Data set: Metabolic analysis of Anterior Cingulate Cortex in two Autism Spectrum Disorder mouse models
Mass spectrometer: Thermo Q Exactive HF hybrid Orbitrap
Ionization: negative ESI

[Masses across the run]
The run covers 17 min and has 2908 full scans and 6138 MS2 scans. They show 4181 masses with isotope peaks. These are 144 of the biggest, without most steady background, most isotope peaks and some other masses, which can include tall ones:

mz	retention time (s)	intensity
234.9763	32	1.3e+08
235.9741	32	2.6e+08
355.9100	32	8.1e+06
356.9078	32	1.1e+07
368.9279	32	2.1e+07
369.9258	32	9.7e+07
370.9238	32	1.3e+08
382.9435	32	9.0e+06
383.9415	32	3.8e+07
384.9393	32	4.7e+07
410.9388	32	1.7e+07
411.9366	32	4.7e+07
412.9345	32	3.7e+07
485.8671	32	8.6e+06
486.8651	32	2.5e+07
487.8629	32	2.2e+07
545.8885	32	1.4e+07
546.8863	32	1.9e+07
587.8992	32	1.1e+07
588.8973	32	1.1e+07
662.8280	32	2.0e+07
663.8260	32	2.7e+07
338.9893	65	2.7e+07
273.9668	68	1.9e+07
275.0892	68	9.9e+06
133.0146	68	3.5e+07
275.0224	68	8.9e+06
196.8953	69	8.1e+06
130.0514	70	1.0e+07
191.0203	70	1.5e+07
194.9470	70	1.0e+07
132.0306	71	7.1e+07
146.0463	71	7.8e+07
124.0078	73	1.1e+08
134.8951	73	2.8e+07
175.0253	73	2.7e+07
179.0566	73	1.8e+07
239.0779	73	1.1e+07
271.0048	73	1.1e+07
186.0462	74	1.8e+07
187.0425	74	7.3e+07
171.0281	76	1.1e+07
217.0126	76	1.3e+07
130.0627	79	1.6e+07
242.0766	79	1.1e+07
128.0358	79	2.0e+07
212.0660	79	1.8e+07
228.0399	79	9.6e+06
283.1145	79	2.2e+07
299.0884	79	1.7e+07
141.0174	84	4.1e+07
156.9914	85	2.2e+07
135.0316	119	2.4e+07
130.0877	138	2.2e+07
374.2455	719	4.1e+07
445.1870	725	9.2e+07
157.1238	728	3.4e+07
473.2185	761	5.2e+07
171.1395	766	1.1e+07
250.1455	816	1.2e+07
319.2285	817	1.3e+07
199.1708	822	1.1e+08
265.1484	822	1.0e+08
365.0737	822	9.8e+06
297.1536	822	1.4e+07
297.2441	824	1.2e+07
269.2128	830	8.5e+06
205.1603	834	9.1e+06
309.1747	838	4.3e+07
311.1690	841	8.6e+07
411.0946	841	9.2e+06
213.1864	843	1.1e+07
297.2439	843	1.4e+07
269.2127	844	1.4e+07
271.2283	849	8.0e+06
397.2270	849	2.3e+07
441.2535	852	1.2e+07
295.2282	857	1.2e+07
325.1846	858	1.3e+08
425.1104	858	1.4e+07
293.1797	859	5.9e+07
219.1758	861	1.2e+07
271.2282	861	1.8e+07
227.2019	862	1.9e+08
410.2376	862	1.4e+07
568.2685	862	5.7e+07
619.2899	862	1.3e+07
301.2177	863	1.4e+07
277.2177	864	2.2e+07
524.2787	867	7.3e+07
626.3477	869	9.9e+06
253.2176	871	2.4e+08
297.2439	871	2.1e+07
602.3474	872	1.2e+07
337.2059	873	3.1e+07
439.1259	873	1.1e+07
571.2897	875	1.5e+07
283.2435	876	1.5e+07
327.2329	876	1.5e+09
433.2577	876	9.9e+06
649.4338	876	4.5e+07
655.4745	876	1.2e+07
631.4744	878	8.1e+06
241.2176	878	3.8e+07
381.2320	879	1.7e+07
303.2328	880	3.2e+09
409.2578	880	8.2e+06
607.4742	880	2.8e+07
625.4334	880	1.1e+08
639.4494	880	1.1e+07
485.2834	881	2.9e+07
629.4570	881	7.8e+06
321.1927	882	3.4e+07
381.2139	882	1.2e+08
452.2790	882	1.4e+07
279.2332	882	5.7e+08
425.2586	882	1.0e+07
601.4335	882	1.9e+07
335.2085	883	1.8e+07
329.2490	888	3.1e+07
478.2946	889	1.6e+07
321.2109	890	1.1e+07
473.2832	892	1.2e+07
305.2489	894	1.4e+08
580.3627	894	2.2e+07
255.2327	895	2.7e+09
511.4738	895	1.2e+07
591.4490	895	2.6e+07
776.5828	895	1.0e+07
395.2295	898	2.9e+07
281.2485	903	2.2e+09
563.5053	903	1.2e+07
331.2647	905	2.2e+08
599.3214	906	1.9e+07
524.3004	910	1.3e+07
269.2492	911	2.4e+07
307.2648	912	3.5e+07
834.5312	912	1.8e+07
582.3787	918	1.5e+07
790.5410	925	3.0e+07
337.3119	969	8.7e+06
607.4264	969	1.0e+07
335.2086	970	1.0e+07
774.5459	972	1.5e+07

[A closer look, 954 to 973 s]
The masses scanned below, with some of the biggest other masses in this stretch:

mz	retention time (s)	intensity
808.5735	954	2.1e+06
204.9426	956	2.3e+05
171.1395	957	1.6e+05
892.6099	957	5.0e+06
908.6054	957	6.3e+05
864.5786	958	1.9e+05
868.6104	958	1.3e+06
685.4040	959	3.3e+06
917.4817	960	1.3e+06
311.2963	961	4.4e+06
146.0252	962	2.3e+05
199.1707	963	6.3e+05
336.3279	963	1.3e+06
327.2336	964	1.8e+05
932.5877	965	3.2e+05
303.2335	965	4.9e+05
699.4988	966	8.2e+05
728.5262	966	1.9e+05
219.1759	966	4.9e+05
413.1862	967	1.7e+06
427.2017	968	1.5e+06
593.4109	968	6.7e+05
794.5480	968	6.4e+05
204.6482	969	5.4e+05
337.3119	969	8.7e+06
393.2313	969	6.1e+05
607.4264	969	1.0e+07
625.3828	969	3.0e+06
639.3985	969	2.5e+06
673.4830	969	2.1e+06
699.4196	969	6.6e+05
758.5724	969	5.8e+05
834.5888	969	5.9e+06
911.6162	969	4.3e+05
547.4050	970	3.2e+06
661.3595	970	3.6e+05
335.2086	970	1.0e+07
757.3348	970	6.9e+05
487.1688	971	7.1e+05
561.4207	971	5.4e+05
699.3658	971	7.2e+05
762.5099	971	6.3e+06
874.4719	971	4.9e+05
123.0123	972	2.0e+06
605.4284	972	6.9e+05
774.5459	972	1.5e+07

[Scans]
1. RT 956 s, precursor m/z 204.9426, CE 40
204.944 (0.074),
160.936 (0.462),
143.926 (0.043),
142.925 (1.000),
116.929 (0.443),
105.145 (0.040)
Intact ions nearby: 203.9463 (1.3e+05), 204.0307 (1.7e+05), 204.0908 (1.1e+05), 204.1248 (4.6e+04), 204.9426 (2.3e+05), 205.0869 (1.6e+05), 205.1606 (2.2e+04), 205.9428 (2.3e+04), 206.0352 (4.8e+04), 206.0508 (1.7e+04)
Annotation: Reads as inorganic or metal-containing ion. Confidence 0.80.

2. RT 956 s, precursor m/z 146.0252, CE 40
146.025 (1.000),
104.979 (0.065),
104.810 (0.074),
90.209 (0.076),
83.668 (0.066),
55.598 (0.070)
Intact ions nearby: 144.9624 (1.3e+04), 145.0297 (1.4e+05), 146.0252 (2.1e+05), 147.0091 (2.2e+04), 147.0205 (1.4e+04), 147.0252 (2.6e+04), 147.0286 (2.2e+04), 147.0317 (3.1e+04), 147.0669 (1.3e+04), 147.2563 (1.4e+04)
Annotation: Ion formula probably C8H4NO2-. This scan alone may not settle the call.

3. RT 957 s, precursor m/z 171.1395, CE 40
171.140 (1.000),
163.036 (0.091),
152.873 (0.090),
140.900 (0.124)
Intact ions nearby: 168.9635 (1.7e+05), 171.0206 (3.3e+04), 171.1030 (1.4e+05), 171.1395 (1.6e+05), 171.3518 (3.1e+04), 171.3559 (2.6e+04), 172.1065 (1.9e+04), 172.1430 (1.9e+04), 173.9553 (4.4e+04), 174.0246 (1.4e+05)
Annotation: Composition C10H19O2-; not identified further. The spectrum may be mixed.

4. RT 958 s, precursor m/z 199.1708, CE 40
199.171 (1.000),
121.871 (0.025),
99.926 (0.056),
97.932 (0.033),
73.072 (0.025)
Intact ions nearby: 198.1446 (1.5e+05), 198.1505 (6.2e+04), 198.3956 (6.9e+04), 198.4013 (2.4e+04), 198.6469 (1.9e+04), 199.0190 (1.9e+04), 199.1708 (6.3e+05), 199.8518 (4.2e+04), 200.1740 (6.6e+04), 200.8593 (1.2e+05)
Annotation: Ion formula probably C12H23O2-. This scan alone may not settle the call.

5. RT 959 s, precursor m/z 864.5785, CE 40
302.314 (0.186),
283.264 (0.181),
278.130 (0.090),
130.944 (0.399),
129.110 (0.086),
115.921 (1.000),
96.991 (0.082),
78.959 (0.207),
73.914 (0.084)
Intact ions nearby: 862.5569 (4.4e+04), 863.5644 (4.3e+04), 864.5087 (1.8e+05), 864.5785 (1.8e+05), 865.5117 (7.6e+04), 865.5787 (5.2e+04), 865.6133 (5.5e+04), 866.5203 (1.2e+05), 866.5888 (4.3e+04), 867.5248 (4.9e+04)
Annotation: Ion formula probably C48H83NO10P-. This scan alone may not settle the call. Much of the strong signal is not assigned to this ion.

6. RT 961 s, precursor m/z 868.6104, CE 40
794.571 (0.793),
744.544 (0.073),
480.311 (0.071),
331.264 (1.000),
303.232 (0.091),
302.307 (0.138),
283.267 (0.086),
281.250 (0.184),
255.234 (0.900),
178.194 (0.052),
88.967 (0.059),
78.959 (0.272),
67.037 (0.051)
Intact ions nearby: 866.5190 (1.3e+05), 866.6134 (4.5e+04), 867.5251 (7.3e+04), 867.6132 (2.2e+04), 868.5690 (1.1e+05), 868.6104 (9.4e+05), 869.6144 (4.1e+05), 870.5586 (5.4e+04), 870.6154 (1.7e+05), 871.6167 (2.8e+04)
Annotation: [M+CH3COO]- of PC 16:0_22:4, C46H84NO8P (rule-based lipid annotation).

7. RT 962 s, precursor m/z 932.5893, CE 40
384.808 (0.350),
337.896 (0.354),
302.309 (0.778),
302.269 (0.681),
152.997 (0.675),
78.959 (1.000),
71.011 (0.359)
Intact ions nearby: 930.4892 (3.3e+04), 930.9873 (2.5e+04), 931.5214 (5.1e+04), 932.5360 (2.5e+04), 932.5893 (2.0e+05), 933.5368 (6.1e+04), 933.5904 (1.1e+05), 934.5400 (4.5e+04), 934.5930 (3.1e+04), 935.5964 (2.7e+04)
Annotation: Ion formula probably C48H87NO14P-.

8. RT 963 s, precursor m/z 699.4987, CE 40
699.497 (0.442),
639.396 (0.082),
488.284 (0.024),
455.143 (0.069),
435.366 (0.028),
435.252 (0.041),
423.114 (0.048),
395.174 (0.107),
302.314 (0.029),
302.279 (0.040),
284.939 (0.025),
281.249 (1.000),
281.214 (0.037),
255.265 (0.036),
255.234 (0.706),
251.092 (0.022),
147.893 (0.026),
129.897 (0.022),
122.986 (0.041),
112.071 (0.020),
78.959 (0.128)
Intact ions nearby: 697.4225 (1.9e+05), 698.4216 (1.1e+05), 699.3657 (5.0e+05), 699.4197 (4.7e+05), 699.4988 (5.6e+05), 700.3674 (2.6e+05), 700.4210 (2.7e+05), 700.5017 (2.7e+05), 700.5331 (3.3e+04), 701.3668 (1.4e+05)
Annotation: C39H72O8P-; most likely C39H73O8P as [M-H]-. No structure assigned. Confidence 0.92. Likely class: Glycerophospholipids. The spectrum may be mixed.

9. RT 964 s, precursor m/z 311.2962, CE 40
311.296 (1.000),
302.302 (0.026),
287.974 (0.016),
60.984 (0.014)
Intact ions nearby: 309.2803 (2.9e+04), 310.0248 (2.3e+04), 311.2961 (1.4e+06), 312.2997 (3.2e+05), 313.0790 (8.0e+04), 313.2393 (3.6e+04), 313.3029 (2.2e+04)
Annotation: Composition C20H39O2-; not identified further.

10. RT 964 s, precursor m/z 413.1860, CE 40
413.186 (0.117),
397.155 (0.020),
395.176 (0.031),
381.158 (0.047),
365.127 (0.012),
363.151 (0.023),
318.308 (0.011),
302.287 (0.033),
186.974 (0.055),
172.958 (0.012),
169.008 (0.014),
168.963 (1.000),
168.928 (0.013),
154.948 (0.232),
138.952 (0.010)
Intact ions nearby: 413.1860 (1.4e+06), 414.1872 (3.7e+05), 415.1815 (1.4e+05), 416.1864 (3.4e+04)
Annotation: Tentative formulas, best first: C17H33O9S-, score 0.42.

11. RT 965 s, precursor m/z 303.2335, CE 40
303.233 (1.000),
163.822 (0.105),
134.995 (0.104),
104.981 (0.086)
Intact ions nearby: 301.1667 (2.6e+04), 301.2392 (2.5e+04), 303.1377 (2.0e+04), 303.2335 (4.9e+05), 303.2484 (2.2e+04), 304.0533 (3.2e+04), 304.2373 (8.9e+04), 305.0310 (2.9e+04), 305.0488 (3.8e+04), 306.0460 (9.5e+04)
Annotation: Ion formula probably C20H31O2-. May be an in-source fragment.

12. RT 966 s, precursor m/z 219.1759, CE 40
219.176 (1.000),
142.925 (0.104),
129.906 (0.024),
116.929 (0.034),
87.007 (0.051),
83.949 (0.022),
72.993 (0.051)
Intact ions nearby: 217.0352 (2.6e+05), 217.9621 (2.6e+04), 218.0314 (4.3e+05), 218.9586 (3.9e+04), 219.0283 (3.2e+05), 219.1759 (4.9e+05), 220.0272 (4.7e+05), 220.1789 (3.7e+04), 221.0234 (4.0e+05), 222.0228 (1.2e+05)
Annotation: Composition C15H23O-; not identified further. This scan alone may not settle the call.

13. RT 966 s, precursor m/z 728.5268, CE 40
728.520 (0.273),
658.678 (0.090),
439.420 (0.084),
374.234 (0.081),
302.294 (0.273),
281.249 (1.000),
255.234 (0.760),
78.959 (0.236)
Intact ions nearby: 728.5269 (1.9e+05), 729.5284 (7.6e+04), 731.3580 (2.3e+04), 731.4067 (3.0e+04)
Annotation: C40H75NO8P-; most likely C40H76NO8P as [M-H]-. No structure assigned. Confidence 0.70.
Structure candidates for C40H76NO8P [M-H]-, most likely first:
PE-NMe(18:2(9Z,12Z)/16:0), CCCCCC=CCC=CCCCCCCCC(=O)OCC(COP(=O)(O)OCCNC)OC(=O)CCCCCCCCCCCCCCC (0.11)
PE-NMe(16:0/18:2(9Z,12Z)), CCCCCC=CCC=CCCCCCCCC(=O)OC(COC(=O)CCCCCCCCCCCCCCC)COP(=O)(O)OCCNC (0.09)
not listed (0.80)

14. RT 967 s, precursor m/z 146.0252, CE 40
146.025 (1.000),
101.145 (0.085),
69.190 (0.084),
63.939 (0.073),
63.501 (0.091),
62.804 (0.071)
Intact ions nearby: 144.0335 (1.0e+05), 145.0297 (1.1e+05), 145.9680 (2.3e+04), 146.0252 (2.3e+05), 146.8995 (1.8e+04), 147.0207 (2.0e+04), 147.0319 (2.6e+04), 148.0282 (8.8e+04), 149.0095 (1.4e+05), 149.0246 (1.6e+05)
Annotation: Ion formula probably C8H4NO2-. This scan alone may not settle the call.

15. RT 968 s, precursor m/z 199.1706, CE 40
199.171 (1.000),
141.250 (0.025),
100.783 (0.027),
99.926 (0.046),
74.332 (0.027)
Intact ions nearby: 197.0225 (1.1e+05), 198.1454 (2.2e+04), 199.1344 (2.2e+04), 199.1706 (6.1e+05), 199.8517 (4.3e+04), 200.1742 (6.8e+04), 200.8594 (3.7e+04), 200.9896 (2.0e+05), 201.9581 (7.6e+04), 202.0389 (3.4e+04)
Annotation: Ion formula probably C12H23O2-. This scan alone may not settle the call.

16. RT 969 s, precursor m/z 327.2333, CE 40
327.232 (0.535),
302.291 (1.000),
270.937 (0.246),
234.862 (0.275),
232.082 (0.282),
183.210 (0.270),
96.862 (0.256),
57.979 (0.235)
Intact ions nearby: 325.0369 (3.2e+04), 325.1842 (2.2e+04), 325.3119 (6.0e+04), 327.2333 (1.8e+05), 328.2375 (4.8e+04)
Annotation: Ion formula probably C22H31O2-. This scan alone may not settle the call. Much of the strong signal is not assigned to this ion.

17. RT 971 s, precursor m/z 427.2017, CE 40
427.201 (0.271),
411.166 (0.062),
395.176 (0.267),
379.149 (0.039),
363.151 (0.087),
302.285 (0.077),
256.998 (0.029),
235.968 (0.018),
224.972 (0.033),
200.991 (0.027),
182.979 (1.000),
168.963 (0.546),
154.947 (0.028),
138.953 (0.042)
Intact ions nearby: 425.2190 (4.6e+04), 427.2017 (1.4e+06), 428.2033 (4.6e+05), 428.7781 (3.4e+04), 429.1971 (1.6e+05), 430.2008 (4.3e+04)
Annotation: Precursor loses CH4O to 395.176. Tentative formulas, best first: C18H35O9S-, score 0.26.

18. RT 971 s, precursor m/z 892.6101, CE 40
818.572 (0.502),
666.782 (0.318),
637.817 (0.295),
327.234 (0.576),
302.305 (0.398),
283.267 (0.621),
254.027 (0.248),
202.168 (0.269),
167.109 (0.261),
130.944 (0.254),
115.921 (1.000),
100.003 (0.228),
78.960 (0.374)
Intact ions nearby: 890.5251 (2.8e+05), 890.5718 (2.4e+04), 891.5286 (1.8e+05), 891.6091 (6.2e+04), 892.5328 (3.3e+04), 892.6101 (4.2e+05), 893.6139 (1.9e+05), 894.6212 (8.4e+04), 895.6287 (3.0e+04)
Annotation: phosphatidylcholine; PC 18:0_22:6; C48H84NO8P; [M+CH3COO]-.

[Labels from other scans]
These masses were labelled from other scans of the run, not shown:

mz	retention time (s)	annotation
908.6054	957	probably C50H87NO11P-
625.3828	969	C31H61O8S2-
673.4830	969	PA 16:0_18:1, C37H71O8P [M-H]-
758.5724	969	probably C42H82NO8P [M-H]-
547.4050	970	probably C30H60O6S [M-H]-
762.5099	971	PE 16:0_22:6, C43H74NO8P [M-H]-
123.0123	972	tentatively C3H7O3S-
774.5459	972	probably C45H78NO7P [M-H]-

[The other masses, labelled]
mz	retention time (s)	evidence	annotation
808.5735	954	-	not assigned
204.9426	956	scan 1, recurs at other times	probably an inorganic or metal-containing ion (perhaps background, or a peak's tail)
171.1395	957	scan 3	probably C10H19O2- (the spectrum may be mixed)
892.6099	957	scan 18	PC 18:0_22:6, C48H84NO8P [M+CH3COO]-
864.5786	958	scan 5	tentatively C48H83NO10P- (the spectrum may be mixed)
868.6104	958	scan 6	PC 16:0_22:4, C46H84NO8P [M+CH3COO]-
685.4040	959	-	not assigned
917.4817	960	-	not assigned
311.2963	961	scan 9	probably C20H39O2-
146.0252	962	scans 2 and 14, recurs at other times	tentatively C8H4NO2- (perhaps background, or a peak's tail)
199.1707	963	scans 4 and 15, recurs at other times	tentatively C12H23O2- (perhaps background, or a peak's tail)
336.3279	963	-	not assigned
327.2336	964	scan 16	tentatively C22H31O2- (the spectrum may be mixed)
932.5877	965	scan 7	tentatively C48H87NO14P-
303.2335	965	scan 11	tentatively C20H31O2-
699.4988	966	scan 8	probably C39H73O8P [M-H]- (the spectrum may be mixed)
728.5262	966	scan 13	probably C40H76NO8P [M-H]-
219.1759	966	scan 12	probably C15H23O-
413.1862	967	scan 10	not assigned
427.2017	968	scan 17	not assigned
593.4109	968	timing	probably [M+HCOO]- of the molecule that gives 547.4050 (C30H60O6S)
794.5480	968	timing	probably [M+Cl]- of the molecule that gives 758.5724 (C42H82NO8P)
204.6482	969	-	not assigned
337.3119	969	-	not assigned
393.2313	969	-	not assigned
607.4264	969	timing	probably [M+CH3COO]- of the molecule that gives 547.4050 (C30H60O6S)
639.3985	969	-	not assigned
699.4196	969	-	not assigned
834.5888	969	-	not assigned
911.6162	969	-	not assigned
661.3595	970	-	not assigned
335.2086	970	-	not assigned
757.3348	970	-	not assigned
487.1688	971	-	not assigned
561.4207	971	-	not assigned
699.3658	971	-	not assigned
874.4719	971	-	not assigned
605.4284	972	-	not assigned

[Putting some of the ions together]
- At 969 s, 2 masses probably come from one molecule, C42H82NO8P: 758.5724 [M-H]- and 794.5480 [M+Cl]-.
- At 970 s, 3 masses probably come from one molecule, C30H60O6S: 547.4050 [M-H]-, 593.4109 [M+HCOO]- and 607.4264 [M+CH3COO]-.